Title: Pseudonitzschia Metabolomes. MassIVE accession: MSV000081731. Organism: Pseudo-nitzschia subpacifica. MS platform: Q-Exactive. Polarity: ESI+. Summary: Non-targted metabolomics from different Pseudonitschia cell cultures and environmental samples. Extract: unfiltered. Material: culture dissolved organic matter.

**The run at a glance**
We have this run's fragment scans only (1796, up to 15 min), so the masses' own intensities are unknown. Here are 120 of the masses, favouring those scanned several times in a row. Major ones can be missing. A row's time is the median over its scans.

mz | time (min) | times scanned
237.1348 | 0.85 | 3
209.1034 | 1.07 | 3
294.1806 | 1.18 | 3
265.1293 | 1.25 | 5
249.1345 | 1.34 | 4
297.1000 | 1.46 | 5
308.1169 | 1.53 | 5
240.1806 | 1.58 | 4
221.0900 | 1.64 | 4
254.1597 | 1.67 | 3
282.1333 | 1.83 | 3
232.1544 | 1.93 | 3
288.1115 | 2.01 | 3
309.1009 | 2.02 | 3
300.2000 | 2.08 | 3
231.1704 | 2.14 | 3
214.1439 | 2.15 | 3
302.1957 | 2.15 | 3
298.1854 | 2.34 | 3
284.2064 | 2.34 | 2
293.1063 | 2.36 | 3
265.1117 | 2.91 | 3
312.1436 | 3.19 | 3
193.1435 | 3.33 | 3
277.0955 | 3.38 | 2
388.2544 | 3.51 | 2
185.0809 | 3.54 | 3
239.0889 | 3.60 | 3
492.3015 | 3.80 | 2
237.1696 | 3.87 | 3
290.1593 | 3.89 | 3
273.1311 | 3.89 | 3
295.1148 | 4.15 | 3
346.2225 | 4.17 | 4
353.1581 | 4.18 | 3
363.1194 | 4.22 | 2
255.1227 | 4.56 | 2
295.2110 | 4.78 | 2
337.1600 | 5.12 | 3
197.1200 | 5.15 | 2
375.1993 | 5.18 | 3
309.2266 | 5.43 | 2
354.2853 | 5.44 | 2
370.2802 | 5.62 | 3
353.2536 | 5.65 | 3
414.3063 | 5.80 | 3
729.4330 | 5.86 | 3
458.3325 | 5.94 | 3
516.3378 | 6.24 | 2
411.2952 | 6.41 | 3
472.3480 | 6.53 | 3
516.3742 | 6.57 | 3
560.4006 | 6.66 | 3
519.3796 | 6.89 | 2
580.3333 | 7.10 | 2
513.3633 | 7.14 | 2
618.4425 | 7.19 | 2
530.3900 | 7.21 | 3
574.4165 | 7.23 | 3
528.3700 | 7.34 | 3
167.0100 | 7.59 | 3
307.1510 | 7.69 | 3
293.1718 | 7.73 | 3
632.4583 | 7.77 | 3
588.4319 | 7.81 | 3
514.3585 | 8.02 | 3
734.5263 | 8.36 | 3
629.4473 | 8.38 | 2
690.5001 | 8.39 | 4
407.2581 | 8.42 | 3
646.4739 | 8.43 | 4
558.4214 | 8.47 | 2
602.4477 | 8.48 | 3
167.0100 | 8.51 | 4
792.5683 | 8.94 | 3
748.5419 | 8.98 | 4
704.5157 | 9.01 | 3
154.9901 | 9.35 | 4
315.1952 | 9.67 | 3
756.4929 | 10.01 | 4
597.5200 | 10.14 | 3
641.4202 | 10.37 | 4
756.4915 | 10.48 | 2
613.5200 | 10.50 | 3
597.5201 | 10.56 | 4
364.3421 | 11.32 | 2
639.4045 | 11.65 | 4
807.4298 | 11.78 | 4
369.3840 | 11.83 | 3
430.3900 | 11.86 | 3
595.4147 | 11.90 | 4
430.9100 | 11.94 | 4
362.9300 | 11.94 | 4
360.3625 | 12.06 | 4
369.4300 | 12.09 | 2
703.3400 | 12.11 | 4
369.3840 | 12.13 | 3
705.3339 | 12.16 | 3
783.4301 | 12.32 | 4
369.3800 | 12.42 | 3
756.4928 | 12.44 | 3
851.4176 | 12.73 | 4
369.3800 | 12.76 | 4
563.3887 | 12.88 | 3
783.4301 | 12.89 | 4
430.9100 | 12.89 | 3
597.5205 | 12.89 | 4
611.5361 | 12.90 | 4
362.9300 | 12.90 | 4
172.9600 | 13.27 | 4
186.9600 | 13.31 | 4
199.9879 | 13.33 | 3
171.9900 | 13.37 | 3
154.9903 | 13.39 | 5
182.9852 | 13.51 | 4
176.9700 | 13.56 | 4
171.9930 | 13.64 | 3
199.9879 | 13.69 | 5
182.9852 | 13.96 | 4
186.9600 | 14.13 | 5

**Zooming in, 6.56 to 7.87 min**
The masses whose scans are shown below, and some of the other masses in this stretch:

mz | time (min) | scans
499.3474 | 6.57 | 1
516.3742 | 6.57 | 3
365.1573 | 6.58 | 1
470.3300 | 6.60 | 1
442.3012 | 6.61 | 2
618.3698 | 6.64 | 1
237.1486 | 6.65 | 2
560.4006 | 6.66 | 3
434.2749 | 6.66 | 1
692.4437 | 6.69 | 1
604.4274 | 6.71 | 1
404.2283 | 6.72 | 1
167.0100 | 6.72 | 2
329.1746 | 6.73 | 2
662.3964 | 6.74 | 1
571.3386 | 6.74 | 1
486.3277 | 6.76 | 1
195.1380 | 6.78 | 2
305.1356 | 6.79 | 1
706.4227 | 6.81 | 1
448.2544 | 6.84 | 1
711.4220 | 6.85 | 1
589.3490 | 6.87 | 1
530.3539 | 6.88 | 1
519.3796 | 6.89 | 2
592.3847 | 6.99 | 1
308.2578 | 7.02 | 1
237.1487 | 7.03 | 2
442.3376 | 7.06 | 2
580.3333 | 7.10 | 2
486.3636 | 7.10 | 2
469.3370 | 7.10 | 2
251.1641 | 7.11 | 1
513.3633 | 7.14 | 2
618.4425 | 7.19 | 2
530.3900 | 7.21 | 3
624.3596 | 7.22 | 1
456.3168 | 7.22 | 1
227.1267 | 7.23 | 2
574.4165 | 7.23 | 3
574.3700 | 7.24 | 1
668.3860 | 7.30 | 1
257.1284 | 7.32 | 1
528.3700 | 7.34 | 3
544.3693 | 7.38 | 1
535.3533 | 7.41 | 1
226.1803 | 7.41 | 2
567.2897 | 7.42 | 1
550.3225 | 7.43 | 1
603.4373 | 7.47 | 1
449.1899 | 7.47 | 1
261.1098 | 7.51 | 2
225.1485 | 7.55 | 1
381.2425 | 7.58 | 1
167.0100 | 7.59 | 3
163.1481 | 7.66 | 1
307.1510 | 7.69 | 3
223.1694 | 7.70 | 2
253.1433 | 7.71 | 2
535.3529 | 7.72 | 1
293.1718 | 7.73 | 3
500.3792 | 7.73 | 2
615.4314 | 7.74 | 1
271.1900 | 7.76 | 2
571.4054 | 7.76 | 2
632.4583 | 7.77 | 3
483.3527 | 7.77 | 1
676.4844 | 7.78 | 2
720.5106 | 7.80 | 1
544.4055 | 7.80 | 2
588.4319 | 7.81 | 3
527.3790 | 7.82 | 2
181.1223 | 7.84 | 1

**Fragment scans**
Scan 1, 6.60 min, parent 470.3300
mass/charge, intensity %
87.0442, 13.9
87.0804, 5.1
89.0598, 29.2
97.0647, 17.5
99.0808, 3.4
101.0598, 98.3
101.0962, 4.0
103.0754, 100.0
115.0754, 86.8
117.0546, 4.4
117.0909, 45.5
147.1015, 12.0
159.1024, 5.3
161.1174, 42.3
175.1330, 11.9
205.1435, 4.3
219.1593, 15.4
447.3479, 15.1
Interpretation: Best formula C26H47NO4S as [M+H]+; not identified further.
Peak formulas, by exact mass:
- 87.0442 C4H7O2+
- 87.0804 C5H11O+
- 97.0647 C6H9O+
- 101.0598 C5H9O2+
- 103.0754 C5H11O2+
- 115.0754 C6H11O2+
- 117.0546 C5H9O3+
- 117.0909 C6H13O2+
- 147.1015 C7H15O3+
- 159.1024 C8H15O3+
- 161.1174 C8H17O3+
- 175.1330 C9H19O3+
- 205.1435 C10H21O4+
- 219.1593 C11H23O4+

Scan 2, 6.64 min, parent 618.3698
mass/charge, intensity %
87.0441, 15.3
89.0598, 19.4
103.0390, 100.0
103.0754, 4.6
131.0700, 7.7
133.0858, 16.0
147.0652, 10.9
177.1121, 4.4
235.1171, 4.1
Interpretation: Likely formula C27H52O14 ([M+NH4]+, ion C27H56NO14+). Confidence 0.97. Class: Carboxylic acids and derivatives.
Peak formulas, by exact mass:
- 87.0441 C4H7O2+
- 89.0598 C4H9O2+
- 103.0390 C4H7O3+
- 103.0754 C5H11O2+
- 131.0700 C6H11O3+
- 133.0858 C6H13O3+
- 147.0652 C6H11O4+
- 177.1121 C8H17O4+
- 235.1171 C10H19O6+

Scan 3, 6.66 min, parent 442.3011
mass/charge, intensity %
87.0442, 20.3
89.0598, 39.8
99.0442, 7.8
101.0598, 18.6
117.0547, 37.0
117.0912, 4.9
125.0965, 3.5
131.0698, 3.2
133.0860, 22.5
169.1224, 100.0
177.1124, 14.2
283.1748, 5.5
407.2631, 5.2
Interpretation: Likely formula C20H40O9 ([M+NH4]+, ion C20H44NO9+). Confidence 0.97.
Peak formulas, by exact mass:
- 87.0442 C4H7O2+
- 89.0598 C4H9O2+
- 99.0442 C5H7O2+
- 101.0598 C5H9O2+
- 117.0547 C5H9O3+
- 117.0912 C6H13O2+
- 133.0860 C6H13O3+
- 169.1224 C10H17O2+
- 177.1124 C8H17O4+
- 283.1748 C12H27O7+
- 407.2631 C20H39O8+

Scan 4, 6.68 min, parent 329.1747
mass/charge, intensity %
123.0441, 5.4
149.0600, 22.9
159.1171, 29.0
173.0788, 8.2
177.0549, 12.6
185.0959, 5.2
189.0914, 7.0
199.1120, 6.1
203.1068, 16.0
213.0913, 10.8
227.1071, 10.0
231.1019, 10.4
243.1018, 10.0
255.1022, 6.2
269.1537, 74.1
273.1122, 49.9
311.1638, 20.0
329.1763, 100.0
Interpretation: The ion is C20H25O4+. Confidence 1.00.
Peak formulas, by exact mass:
- 123.0441 C7H7O2+
- 149.0600 C9H9O2+
- 159.1171 C12H15+
- 177.0549 C10H9O3+
- 185.0959 C13H13O+
- 189.0914 C12H13O2+
- 199.1120 C14H15O+
- 203.1068 C13H15O2+
- 213.0913 C14H13O2+
- 227.1071 C15H15O2+
- 231.1019 C14H15O3+
- 243.1018 C15H15O3+
- 255.1022 C16H15O3+
- 269.1537 C18H21O2+
- 273.1122 C16H17O4+
- 311.1638 C20H23O3+
- 329.1763 C20H25O4+ precursor

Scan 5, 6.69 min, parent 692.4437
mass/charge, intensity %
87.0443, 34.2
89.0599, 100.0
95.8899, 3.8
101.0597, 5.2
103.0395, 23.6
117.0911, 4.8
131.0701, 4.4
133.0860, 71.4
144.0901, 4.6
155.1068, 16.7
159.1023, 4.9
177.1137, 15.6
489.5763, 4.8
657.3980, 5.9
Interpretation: Likely formula C31H62O15 ([M+NH4]+, ion C31H66NO15+). Confidence 0.95.
Candidates for C31H62O15 [M+NH4]+, with the chance of each:
- C=CCOCCOCCOCCOCCOCCOCCOCCOCCOCCOCCOCCOCCOCCOCCO 26%
- CC(C)(C)OC(=O)CCOCCOCCOCCOCCOCCOCCOCCOCCOCCOCCOCCOCCO 20%
- COC(=O)CCOCCOCCOCCOCCOCCOCCOCCOCCOCCOCCOCCOCCOC(C)C 5%
- other 49%
Peak formulas, by exact mass:
- 87.0443 C4H7O2+
- 89.0599 C4H9O2+
- 101.0597 C5H9O2+
- 103.0395 C4H7O3+
- 117.0911 C6H13O2+
- 131.0701 C6H11O3+
- 133.0860 C6H13O3+
- 155.1068 C9H15O2+
- 159.1023 C8H15O3+

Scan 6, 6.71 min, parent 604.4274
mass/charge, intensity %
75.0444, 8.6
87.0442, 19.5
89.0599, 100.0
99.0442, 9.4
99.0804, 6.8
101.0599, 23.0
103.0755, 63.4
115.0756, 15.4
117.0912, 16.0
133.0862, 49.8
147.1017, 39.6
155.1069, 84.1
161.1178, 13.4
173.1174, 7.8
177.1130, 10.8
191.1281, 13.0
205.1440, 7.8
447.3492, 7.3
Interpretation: Likely formula C28H58O12 ([M+NH4]+, ion C28H62NO12+). Confidence 0.91. Class: Organooxygen compounds.
Peak formulas, by exact mass:
- 75.0444 C3H7O2+
- 87.0442 C4H7O2+
- 89.0599 C4H9O2+
- 99.0442 C5H7O2+
- 99.0804 C6H11O+
- 101.0599 C5H9O2+
- 103.0755 C5H11O2+
- 115.0756 C6H11O2+
- 117.0912 C6H13O2+
- 133.0862 C6H13O3+
- 147.1017 C7H15O3+
- 155.1069 C9H15O2+
- 161.1178 C8H17O3+
- 173.1174 C9H17O3+
- 177.1130 C8H17O4+
- 191.1281 C9H19O4+
- 205.1440 C10H21O4+

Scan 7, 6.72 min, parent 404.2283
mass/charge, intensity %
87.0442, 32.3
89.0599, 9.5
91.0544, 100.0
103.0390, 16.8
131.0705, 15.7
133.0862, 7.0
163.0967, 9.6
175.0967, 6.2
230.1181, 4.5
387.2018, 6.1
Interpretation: Likely formula C19H30O8 ([M+NH4]+, ion C19H34NO8+). Confidence 0.79. Class: Benzene and substituted derivatives.
Candidates for C19H30O8 [M+NH4]+, with the chance of each:
- O=C(COCCOCCOCCOCCOCCO)OCc1ccccc1 34%
- O=C(O)COCCOCCOCCOCCOCCOCc1ccccc1 28%
- other 38%
Peak formulas, by exact mass:
- 87.0442 C4H7O2+
- 89.0599 C4H9O2+
- 91.0544 C7H7+
- 103.0390 C4H7O3+
- 131.0705 C6H11O3+
- 133.0862 C6H13O3+
- 163.0967 C7H15O4+
- 175.0967 C8H15O4+
- 387.2018 C19H31O8+

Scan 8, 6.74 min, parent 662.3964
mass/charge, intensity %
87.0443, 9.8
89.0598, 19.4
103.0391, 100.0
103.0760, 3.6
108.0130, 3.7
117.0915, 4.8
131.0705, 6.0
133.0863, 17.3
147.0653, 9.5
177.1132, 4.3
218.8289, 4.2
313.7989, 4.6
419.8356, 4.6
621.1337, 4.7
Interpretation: Likely formula C29H56O15 ([M+NH4]+, ion C29H60NO15+). Confidence 0.99. Class: Carboxylic acids and derivatives.
Peak formulas, by exact mass:
- 87.0443 C4H7O2+
- 89.0598 C4H9O2+
- 103.0391 C4H7O3+
- 117.0915 C6H13O2+
- 131.0705 C6H11O3+
- 133.0863 C6H13O3+
- 147.0653 C6H11O4+
- 177.1132 C8H17O4+

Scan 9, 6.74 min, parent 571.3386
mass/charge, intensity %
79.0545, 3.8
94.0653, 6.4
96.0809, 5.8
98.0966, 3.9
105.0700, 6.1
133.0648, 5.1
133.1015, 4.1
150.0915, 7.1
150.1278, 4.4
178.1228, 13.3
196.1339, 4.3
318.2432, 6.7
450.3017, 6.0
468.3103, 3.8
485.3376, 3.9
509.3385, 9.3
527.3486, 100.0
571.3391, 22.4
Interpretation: Likely formula C32H46N2O7 ([M+H]+, ion C32H47N2O7+). Confidence 0.90.
Peak formulas, by exact mass:
- 94.0653 C6H8N+
- 96.0809 C6H10N+
- 105.0700 C8H9+
- 133.0648 C9H9O+
- 133.1015 C10H13+
- 150.0915 C9H12NO+
- 150.1278 C10H16N+
- 178.1228 C11H16NO+
- 196.1339 C11H18NO2+
- 318.2432 C20H32NO2+
- 450.3017 C29H40NO3+
- 509.3385 C31H45N2O4+
- 527.3486 C31H47N2O5+
- 571.3391 C32H47N2O7+ precursor

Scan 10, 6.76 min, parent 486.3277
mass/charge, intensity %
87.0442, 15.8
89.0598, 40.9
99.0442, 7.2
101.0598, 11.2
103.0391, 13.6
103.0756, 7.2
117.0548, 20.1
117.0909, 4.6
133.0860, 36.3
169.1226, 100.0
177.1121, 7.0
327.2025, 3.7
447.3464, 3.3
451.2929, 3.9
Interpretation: Likely formula C22H44O10 ([M+NH4]+, ion C22H48NO10+). Confidence 0.99.
Peak formulas, by exact mass:
- 87.0442 C4H7O2+
- 89.0598 C4H9O2+
- 99.0442 C5H7O2+
- 101.0598 C5H9O2+
- 103.0391 C4H7O3+
- 103.0756 C5H11O2+
- 117.0548 C5H9O3+
- 117.0909 C6H13O2+
- 133.0860 C6H13O3+
- 169.1226 C10H17O2+
- 177.1121 C8H17O4+

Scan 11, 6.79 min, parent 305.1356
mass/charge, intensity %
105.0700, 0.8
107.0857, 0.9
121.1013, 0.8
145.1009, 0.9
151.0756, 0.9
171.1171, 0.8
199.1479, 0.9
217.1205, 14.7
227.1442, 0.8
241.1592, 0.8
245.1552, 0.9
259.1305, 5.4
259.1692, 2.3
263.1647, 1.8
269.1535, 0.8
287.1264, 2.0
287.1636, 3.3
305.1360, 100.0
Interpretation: Likely formula C15H22O5 ([M+Na]+, ion C15H22NaO5+). Confidence 0.91.
Candidates for C15H22O5 [M+Na]+, with the chance of each:
- artemisinin, CC1CCC2C(C)C(=O)OC3OC4(C)CCC1C32OO4 19%
- CC(=O)C1CCC(C)C2CCC3(C)OC(OC=O)C12O3 8%
- CC1CCC2(O)C(C)(O)C(=O)OC23CC(C)(C)C2OC123 4%
- other 69%
Peak formulas, by exact mass:
- 105.0700 C8H9+
- 107.0857 C8H11+
- 121.1013 C9H13+
- 145.1009 C11H13+
- 151.0756 C9H11O2+
- 171.1171 C13H15+
- 217.1205 C12H18NaO2+
- 259.1305 C14H20NaO3+
- 287.1264 C15H20NaO4+
- 305.1360 C15H22NaO5+ precursor

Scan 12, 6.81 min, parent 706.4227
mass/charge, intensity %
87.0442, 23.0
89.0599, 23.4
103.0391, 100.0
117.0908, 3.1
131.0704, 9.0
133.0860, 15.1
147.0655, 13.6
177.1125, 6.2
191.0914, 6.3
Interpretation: Likely formula C31H60O16 ([M+NH4]+, ion C31H64NO16+). Confidence 0.99. Class: Carboxylic acids and derivatives.
Candidates for C31H60O16 [M+NH4]+, with the chance of each:
- COC(=O)COCCOCCOCCOCCOCCOCCOCCOCCOCCOCCOCCOCC(=O)OC(C)(C)C 11%
- CC(C)(C)OC(=O)CCOCCOCCOCCOCCOCCOCCOCCOCCOCCOCCOCCOCC(=O)O 7%
- other 82%
Peak formulas, by exact mass:
- 87.0442 C4H7O2+
- 89.0599 C4H9O2+
- 103.0391 C4H7O3+
- 131.0704 C6H11O3+
- 133.0860 C6H13O3+
- 147.0655 C6H11O4+
- 177.1125 C8H17O4+
- 191.0914 C8H15O5+

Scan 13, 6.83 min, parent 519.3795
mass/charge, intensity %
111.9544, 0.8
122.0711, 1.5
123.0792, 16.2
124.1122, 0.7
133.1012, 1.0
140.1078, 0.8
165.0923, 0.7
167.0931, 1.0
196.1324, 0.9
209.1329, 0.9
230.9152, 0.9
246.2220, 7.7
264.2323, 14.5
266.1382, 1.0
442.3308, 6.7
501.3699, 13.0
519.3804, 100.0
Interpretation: The ion is C30H51N2O5+. Confidence 1.00.
Peak formulas, by exact mass:
- 124.1122 C8H14N+
- 133.1012 C10H13+
- 140.1078 C8H14NO+
- 196.1324 C11H18NO2+
- 209.1329 C16H17+
- 246.2220 C17H28N+
- 264.2323 C17H30NO+
- 266.1382 C14H20NO4+
- 442.3308 C28H44NO3+
- 501.3699 C30H49N2O4+
- 519.3804 C30H51N2O5+ precursor

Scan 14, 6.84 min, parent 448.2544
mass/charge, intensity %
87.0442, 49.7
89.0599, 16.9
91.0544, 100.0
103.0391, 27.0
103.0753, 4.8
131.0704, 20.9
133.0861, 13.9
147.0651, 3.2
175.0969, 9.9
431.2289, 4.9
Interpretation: Likely formula C21H34O9 ([M+NH4]+, ion C21H38NO9+). Confidence 0.84. Class: Benzene and substituted derivatives.
Candidates for C21H34O9 [M+NH4]+, with the chance of each:
- O=C(O)COCCOCCOCCOCCOCCOCCOCc1ccccc1 29%
- O=C(COCCOCCOCCOCCOCCOCCO)OCc1ccccc1 (in silico) 9%
- other 62%
Peak formulas, by exact mass:
- 87.0442 C4H7O2+
- 89.0599 C4H9O2+
- 91.0544 C7H7+
- 103.0391 C4H7O3+
- 103.0753 C5H11O2+
- 131.0704 C6H11O3+
- 133.0861 C6H13O3+
- 175.0969 C8H15O4+
- 431.2289 C21H35O9+

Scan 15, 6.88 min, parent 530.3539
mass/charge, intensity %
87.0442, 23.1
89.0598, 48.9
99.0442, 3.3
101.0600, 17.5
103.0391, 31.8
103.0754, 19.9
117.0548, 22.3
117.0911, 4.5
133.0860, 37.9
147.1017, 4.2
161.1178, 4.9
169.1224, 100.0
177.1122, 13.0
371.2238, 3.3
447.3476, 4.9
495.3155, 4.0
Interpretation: Ion formula probably C24H52NO11+. Confidence 0.51.
Peak formulas, by exact mass:
- 87.0442 C4H7O2+
- 89.0598 C4H9O2+
- 101.0600 C5H9O2+
- 103.0391 C4H7O3+
- 103.0754 C5H11O2+
- 117.0548 C5H9O3+
- 117.0911 C6H13O2+
- 133.0860 C6H13O3+
- 147.1017 C7H15O3+
- 161.1178 C8H17O3+
- 169.1224 C10H17O2+
- 177.1122 C8H17O4+
- 495.3155 C24H47O10+

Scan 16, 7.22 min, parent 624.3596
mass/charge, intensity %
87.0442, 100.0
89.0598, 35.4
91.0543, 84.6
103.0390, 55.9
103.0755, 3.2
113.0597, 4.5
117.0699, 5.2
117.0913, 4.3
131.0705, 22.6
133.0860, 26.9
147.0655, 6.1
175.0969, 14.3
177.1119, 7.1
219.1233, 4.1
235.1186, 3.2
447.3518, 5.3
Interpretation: Likely formula C29H50O13 ([M+NH4]+, ion C29H54NO13+). A better scan would help confirm this. Confidence 0.90.
Candidates for C29H50O13 [M+NH4]+, with the chance of each:
- O=C(OCCOCCOCCOCCOCCOCCOCCOCCOCCOCCOCCO)c1ccccc1 (in silico) 17%
- other 83%
Peak formulas, by exact mass:
- 87.0442 C4H7O2+
- 89.0598 C4H9O2+
- 91.0543 C7H7+
- 103.0390 C4H7O3+
- 113.0597 C6H9O2+
- 117.0699 C9H9+
- 117.0913 C6H13O2+
- 131.0705 C6H11O3+
- 133.0860 C6H13O3+
- 147.0655 C6H11O4+
- 175.0969 C8H15O4+
- 177.1119 C8H17O4+
- 219.1233 C10H19O5+

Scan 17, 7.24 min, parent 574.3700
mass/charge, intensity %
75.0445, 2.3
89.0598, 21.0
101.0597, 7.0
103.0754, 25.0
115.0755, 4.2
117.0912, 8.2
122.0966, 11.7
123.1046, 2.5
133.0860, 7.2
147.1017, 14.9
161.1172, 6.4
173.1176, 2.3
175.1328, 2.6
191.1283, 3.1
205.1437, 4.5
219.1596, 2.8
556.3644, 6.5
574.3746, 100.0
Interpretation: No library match. Ranked ion formulas (unconfirmed): C28H52N3O9+ 0.53. If C28H52N3O9+: assigned product ions: 219.1596 C11H23O4+, 205.1437 C10H21O4+, 191.1283 C9H19O4+, 175.1328 C9H19O3+, 173.1176 C9H17O3+, 161.1172 C8H17O3+, 147.1017 C7H15O3+, 133.0860 C6H13O3+, 122.0966 C8H12N+, 117.0912 C6H13O2+, 115.0755 C6H11O2+, 103.0754 C5H11O2+, 101.0597 C5H9O2+, 89.0598 C4H9O2+, 75.0445 C3H7O2+.

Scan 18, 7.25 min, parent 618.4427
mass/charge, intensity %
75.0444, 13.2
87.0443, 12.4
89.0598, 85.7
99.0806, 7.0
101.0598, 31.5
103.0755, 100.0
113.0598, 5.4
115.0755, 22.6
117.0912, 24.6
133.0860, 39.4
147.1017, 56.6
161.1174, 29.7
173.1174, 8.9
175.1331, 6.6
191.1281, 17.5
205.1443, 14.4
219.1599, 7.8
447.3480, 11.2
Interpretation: Likely formula C29H60O12 ([M+NH4]+, ion C29H64NO12+). Confidence 0.81. Class: Organooxygen compounds.
Peak formulas, by exact mass:
- 75.0444 C3H7O2+
- 87.0443 C4H7O2+
- 89.0598 C4H9O2+
- 99.0806 C6H11O+
- 101.0598 C5H9O2+
- 103.0755 C5H11O2+
- 113.0598 C6H9O2+
- 115.0755 C6H11O2+
- 117.0912 C6H13O2+
- 133.0860 C6H13O3+
- 147.1017 C7H15O3+
- 161.1174 C8H17O3+
- 173.1174 C9H17O3+
- 175.1331 C9H19O3+
- 191.1281 C9H19O4+
- 205.1443 C10H21O4+
- 219.1599 C11H23O4+

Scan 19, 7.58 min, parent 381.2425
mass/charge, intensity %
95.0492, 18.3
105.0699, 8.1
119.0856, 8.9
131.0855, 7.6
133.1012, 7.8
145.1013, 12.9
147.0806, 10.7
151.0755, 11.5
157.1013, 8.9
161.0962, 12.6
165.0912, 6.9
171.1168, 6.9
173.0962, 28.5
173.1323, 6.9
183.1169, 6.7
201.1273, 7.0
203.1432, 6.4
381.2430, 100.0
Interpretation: The ion is C25H33O3+. Confidence 0.96.
Peak formulas, by exact mass:
- 95.0492 C6H7O+
- 105.0699 C8H9+
- 119.0856 C9H11+
- 131.0855 C10H11+
- 133.1012 C10H13+
- 145.1013 C11H13+
- 147.0806 C10H11O+
- 151.0755 C9H11O2+
- 157.1013 C12H13+
- 161.0962 C11H13O+
- 165.0912 C10H13O2+
- 171.1168 C13H15+
- 173.0962 C12H13O+
- 173.1323 C13H17+
- 183.1169 C14H15+
- 201.1273 C14H17O+
- 203.1432 C14H19O+
- 381.2430 C25H33O3+ precursor

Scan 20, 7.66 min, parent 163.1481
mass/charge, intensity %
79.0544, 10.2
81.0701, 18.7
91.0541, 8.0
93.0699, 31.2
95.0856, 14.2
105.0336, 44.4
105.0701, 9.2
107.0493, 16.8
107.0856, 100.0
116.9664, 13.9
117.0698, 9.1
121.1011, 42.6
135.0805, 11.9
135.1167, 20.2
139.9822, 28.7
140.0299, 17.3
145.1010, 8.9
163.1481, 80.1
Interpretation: The ion is C12H19+. Confidence 1.00.
Peak formulas, by exact mass:
- 79.0544 C6H7+
- 81.0701 C6H9+
- 91.0541 C7H7+
- 93.0699 C7H9+
- 95.0856 C7H11+
- 105.0701 C8H9+
- 107.0856 C8H11+
- 121.1011 C9H13+
- 135.1167 C10H15+
- 163.1481 C12H19+ precursor

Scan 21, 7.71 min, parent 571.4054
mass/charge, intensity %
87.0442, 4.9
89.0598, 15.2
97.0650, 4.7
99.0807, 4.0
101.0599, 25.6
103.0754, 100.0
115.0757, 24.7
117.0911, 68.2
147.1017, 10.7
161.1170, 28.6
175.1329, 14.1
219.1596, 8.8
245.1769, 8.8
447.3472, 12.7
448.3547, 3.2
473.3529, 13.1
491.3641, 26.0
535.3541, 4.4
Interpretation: Likely formula C28H58O11 ([M+H]+, ion C28H59O11+). Confidence 0.92.
Candidates for C28H58O11 [M+H]+, with the chance of each:
- COCC(O)COC(C)COC(C)COC(C)COC(C)COC(C)COC(C)COC(C)COC(C)CO 9%
- CC(CO)OCC(C)OCC(C)OCC(C)OCC(C)OCC(C)OCC(C)OCC(C)OCCOCCO (in silico) 4%
- other 87%
Peak formulas, by exact mass:
- 87.0442 C4H7O2+
- 89.0598 C4H9O2+
- 97.0650 C6H9O+
- 99.0807 C6H11O+
- 101.0599 C5H9O2+
- 103.0754 C5H11O2+
- 115.0757 C6H11O2+
- 117.0911 C6H13O2+
- 147.1017 C7H15O3+
- 161.1170 C8H17O3+
- 175.1329 C9H19O3+
- 219.1596 C11H23O4+

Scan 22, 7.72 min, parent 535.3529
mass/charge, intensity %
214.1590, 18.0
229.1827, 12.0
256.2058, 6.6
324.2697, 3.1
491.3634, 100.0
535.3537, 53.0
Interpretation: Ion formula probably C33H47N2O4+. Confidence 0.85.
Peak formulas, by exact mass:
- 214.1590 C15H20N+
- 229.1827 C16H23N+•
- 256.2058 C18H26N+
- 491.3634 C32H47N2O2+
- 535.3537 C33H47N2O4+ precursor

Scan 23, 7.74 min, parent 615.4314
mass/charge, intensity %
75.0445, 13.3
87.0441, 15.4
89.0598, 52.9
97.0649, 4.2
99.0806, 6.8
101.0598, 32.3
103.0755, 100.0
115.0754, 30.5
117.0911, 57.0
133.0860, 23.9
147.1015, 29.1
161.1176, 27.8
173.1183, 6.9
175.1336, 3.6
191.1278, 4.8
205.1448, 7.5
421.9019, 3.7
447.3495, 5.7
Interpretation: Likely formula C30H62O12 ([M+H]+, ion C30H63O12+). Confidence 0.84. Class: Organooxygen compounds.
Peak formulas, by exact mass:
- 75.0445 C3H7O2+
- 87.0441 C4H7O2+
- 89.0598 C4H9O2+
- 97.0649 C6H9O+
- 99.0806 C6H11O+
- 101.0598 C5H9O2+
- 103.0755 C5H11O2+
- 115.0754 C6H11O2+
- 117.0911 C6H13O2+
- 133.0860 C6H13O3+
- 147.1015 C7H15O3+
- 161.1176 C8H17O3+
- 173.1183 C9H17O3+
- 191.1278 C9H19O4+

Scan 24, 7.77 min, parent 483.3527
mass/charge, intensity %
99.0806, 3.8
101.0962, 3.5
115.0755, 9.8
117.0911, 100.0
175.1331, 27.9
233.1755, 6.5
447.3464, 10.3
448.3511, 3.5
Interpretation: Tentatively PPG (8), CC(O)COC(C)COC(C)COC(C)COC(C)COC(C)COC(C)COC(C)CO (C24H50O9, [M+H]+). Confidence 0.63. Class: Organooxygen compounds.
Candidates for C24H50O9 [M+H]+, with the chance of each:
- PPG (8), CC(O)COC(C)COC(C)COC(C)COC(C)COC(C)COC(C)COC(C)CO 63%
- CC(O)COC(C)COC(C)COC(C)COCC(C)OCC(C)OCC(C)OCC(C)O 6%
- OCCCOCCCOCCCOCCCOCCCOCCCOCCCOCCCO 6%
- other 25%
Peak formulas, by exact mass:
- 115.0755 C6H11O2+
- 117.0911 C6H13O2+
- 175.1331 C9H19O3+
- 233.1755 C12H25O4+

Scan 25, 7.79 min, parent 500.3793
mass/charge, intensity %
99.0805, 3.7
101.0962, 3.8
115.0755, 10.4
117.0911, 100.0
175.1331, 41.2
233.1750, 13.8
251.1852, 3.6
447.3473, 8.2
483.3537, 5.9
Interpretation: Comes out with scan 24, and the two masses fit one molecule, C24H50O9, as [M+H]+ there and [M+NH4]+ here. [M+NH4]+ of C24H50O9, probably PPG (8), CC(O)COC(C)COC(C)COC(C)COC(C)COC(C)COC(C)COC(C)CO. Confidence 0.77. Class: Organooxygen compounds.
Candidates for C24H50O9 [M+NH4]+, with the chance of each:
- PPG (8), CC(O)COC(C)COC(C)COC(C)COC(C)COC(C)COC(C)COC(C)CO 77%
- OCCCOCCCOCCCOCCCOCCCOCCCOCCCOCCCO 5%
- CC(O)COC(C)COC(C)COC(C)COCC(C)OCC(C)OCC(C)OCC(C)O 4%
- other 14%
Peak formulas, by exact mass:
- 115.0755 C6H11O2+
- 117.0911 C6H13O2+
- 175.1331 C9H19O3+
- 233.1750 C12H25O4+
- 483.3537 C24H51O9+

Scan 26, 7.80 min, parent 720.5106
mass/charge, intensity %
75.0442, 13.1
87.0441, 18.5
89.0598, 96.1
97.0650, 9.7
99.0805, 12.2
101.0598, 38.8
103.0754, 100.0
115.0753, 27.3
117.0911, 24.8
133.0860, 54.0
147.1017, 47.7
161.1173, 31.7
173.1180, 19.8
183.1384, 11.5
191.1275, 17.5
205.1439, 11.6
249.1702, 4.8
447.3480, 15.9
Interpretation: Ion formula probably C34H74NO14+. Confidence 0.65.
Peak formulas, by exact mass:
- 75.0442 C3H7O2+
- 87.0441 C4H7O2+
- 89.0598 C4H9O2+
- 97.0650 C6H9O+
- 99.0805 C6H11O+
- 101.0598 C5H9O2+
- 103.0754 C5H11O2+
- 115.0753 C6H11O2+
- 117.0911 C6H13O2+
- 133.0860 C6H13O3+
- 147.1017 C7H15O3+
- 161.1173 C8H17O3+
- 173.1180 C9H17O3+
- 183.1384 C11H19O2+
- 191.1275 C9H19O4+
- 205.1439 C10H21O4+
- 249.1702 C12H25O5+

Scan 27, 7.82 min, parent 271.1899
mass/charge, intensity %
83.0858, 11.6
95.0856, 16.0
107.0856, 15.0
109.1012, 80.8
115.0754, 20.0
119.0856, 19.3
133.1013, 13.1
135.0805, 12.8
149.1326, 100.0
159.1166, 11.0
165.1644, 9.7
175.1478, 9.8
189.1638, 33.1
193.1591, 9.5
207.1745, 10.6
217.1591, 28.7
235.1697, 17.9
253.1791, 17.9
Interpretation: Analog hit: Verrucarol | CC1=CC2OC3CC(O)C(C)(C2(CO)CC1)C31CO1 | [M+H]+ | delta +4.0313 | +H4. (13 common, 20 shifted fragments) Formula C15H26O4, [M+H]+. The formula is firmer than the structure.
Peak formulas, by exact mass:
- 83.0858 C6H11+
- 95.0856 C7H11+
- 107.0856 C8H11+
- 109.1012 C8H13+
- 119.0856 C9H11+
- 133.1013 C10H13+
- 135.0805 C9H11O+
- 149.1326 C11H17+
- 159.1166 C12H15+
- 165.1644 C12H21+
- 175.1478 C13H19+
- 189.1638 C14H21+
- 193.1591 C13H21O+
- 207.1745 C14H23O+
- 217.1591 C15H21O+
- 235.1697 C15H23O2+
- 253.1791 C15H25O3+

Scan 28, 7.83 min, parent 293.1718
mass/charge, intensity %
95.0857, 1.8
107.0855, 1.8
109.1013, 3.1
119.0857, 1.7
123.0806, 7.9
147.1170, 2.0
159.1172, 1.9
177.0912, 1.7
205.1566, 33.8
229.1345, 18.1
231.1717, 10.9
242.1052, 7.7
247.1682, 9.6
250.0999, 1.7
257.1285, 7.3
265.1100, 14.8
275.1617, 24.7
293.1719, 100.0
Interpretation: Comes out with scan 27, and together they fit one molecule, C15H26O4, as [M+H]+ there and [M+Na]+ here. So this ion is probably C15H26NaO4+.
Peak formulas, by exact mass:
- 95.0857 C7H11+
- 107.0855 C8H11+
- 109.1013 C8H13+
- 119.0857 C9H11+
- 123.0806 C8H11O+
- 147.1170 C11H15+
- 159.1172 C12H15+
- 205.1566 C12H22NaO+
- 231.1717 C14H24NaO+
- 275.1617 C15H24NaO3+
- 293.1719 C15H26NaO4+ precursor

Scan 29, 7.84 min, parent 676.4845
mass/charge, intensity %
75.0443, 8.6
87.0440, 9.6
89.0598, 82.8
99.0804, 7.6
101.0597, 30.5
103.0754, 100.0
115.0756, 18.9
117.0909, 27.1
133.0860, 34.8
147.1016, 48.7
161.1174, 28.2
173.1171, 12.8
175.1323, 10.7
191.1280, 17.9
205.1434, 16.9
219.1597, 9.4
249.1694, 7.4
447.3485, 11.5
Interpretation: Likely formula C32H66O13 ([M+NH4]+, ion C32H70NO13+). Confidence 0.82.
Peak formulas, by exact mass:
- 75.0443 C3H7O2+
- 87.0440 C4H7O2+
- 89.0598 C4H9O2+
- 99.0804 C6H11O+
- 101.0597 C5H9O2+
- 103.0754 C5H11O2+
- 115.0756 C6H11O2+
- 117.0909 C6H13O2+
- 133.0860 C6H13O3+
- 147.1016 C7H15O3+
- 161.1174 C8H17O3+
- 173.1171 C9H17O3+
- 175.1323 C9H19O3+
- 191.1280 C9H19O4+
- 205.1434 C10H21O4+
- 219.1597 C11H23O4+
- 249.1694 C12H25O5+

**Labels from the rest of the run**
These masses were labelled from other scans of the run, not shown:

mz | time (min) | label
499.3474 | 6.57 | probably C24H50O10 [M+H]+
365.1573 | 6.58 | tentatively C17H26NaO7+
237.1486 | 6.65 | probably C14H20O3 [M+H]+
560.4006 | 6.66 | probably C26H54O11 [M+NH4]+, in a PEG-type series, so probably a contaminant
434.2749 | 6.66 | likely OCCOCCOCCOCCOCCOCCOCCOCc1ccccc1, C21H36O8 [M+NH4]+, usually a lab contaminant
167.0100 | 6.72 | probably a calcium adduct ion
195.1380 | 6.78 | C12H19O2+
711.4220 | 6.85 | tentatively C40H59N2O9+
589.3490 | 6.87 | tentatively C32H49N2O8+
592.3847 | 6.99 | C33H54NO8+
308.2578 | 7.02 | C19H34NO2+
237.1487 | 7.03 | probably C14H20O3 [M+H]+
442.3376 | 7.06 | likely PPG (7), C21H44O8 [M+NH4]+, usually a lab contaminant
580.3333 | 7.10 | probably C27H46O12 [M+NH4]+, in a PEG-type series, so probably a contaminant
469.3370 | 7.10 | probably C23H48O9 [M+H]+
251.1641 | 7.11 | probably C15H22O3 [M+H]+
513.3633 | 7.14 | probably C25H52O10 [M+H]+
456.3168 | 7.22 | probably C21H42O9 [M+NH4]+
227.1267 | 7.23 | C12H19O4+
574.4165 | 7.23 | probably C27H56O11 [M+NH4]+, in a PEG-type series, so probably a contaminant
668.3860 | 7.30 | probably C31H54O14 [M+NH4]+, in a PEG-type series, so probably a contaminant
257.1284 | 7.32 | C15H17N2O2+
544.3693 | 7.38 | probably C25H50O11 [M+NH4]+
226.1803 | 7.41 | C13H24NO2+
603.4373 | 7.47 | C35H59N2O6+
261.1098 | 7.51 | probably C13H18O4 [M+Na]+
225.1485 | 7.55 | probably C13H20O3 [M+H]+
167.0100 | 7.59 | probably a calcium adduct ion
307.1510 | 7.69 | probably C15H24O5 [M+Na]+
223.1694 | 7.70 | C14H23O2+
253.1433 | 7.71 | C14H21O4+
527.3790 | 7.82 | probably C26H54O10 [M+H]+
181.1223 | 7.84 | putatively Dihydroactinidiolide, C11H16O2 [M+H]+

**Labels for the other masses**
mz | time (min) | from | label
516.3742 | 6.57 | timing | probably [M+NH4]+ of the molecule that gives 499.3474 (C24H50O10)
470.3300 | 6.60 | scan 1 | probably C26H47NO4S [M+H]+
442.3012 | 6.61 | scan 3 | probably C20H40O9 [M+NH4]+
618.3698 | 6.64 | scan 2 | probably C27H52O14 [M+NH4]+
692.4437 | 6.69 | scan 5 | probably C31H62O15 [M+NH4]+
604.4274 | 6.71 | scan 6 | probably C28H58O12 [M+NH4]+, in a PEG-type series, so probably a contaminant
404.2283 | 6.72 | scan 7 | probably C19H30O8 [M+NH4]+, in a PEG-type series, so probably a contaminant
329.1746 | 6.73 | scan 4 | C20H25O4+
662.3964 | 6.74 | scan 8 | probably C29H56O15 [M+NH4]+
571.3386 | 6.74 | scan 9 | probably C32H46N2O7 [M+H]+
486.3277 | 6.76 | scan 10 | probably C22H44O10 [M+NH4]+
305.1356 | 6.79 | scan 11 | probably C15H22O5 [M+Na]+
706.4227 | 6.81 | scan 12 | probably C31H60O16 [M+NH4]+
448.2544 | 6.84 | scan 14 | probably C21H34O9 [M+NH4]+, in a PEG-type series, so probably a contaminant
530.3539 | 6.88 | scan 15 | tentatively C24H52NO11+
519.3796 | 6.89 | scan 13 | C30H51N2O5+
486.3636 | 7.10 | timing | probably [M+NH4]+ of the molecule that gives 469.3370 (C23H48O9)
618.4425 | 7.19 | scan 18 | probably C29H60O12 [M+NH4]+, in a PEG-type series, so probably a contaminant
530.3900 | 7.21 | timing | probably [M+NH4]+ of the molecule that gives 513.3633 (C25H52O10)
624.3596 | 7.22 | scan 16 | probably C29H50O13 [M+NH4]+, in a PEG-type series, so probably a contaminant
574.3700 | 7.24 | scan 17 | unknown
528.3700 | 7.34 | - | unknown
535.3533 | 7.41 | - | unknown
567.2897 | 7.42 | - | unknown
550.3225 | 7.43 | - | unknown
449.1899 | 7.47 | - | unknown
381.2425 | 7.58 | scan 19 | C25H33O3+
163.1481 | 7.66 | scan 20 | C12H19+
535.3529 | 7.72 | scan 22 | tentatively C33H47N2O4+
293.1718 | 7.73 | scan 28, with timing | probably [M+Na]+ of the molecule that gives 271.1900 (C15H26O4)
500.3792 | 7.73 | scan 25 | likely PPG (8), C24H50O9 [M+NH4]+, usually a lab contaminant
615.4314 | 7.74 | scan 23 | probably C30H62O12 [M+H]+
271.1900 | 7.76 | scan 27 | probably C15H26O4 [M+H]+
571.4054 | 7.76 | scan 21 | probably C28H58O11 [M+H]+
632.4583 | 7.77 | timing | probably [M+NH4]+ of the molecule that gives 615.4314 (C30H62O12)
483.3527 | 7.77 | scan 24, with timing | probably [M+H]+ of the molecule that gives 500.3792 (likely PPG (8)), usually a lab contaminant
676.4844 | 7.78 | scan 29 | probably C32H66O13 [M+NH4]+, in a PEG-type series, so probably a contaminant
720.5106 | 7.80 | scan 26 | tentatively C34H74NO14+, in a PEG-type series, so probably a contaminant
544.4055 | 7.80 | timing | probably [M+NH4]+ of the molecule that gives 527.3790 (C26H54O10)
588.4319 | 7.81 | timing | probably [M+NH4]+ of the molecule that gives 571.4054 (C28H58O11)

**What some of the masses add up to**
- At 6.57 min, 2 masses probably come from one molecule, C24H50O10: 499.3474 [M+H]+ and 516.3742 [M+NH4]+.
- At 7.10 min, 2 masses probably come from one molecule, C23H48O9: 469.3370 [M+H]+ and 486.3636 [M+NH4]+.
- At 7.14 min, 2 masses probably come from one molecule, C25H52O10: 513.3633 [M+H]+ and 530.3900 [M+NH4]+.
- At 7.73 min, 2 masses probably come from one molecule, likely PPG (8) (C24H50O9), usually a lab contaminant: 500.3792 [M+NH4]+ and 483.3527 [M+H]+.
- At 7.74 min, 2 masses probably come from one molecule, C30H62O12: 615.4314 [M+H]+ and 632.4583 [M+NH4]+.
- At 7.76 min, 2 masses probably come from one molecule, C15H26O4: 271.1900 [M+H]+ and 293.1718 [M+Na]+.
- At 7.76 min, 2 masses probably come from one molecule, C28H58O11: 571.4054 [M+H]+ and 588.4319 [M+NH4]+.
- At 7.82 min, 2 masses probably come from one molecule, C26H54O10: 527.3790 [M+H]+ and 544.4055 [M+NH4]+.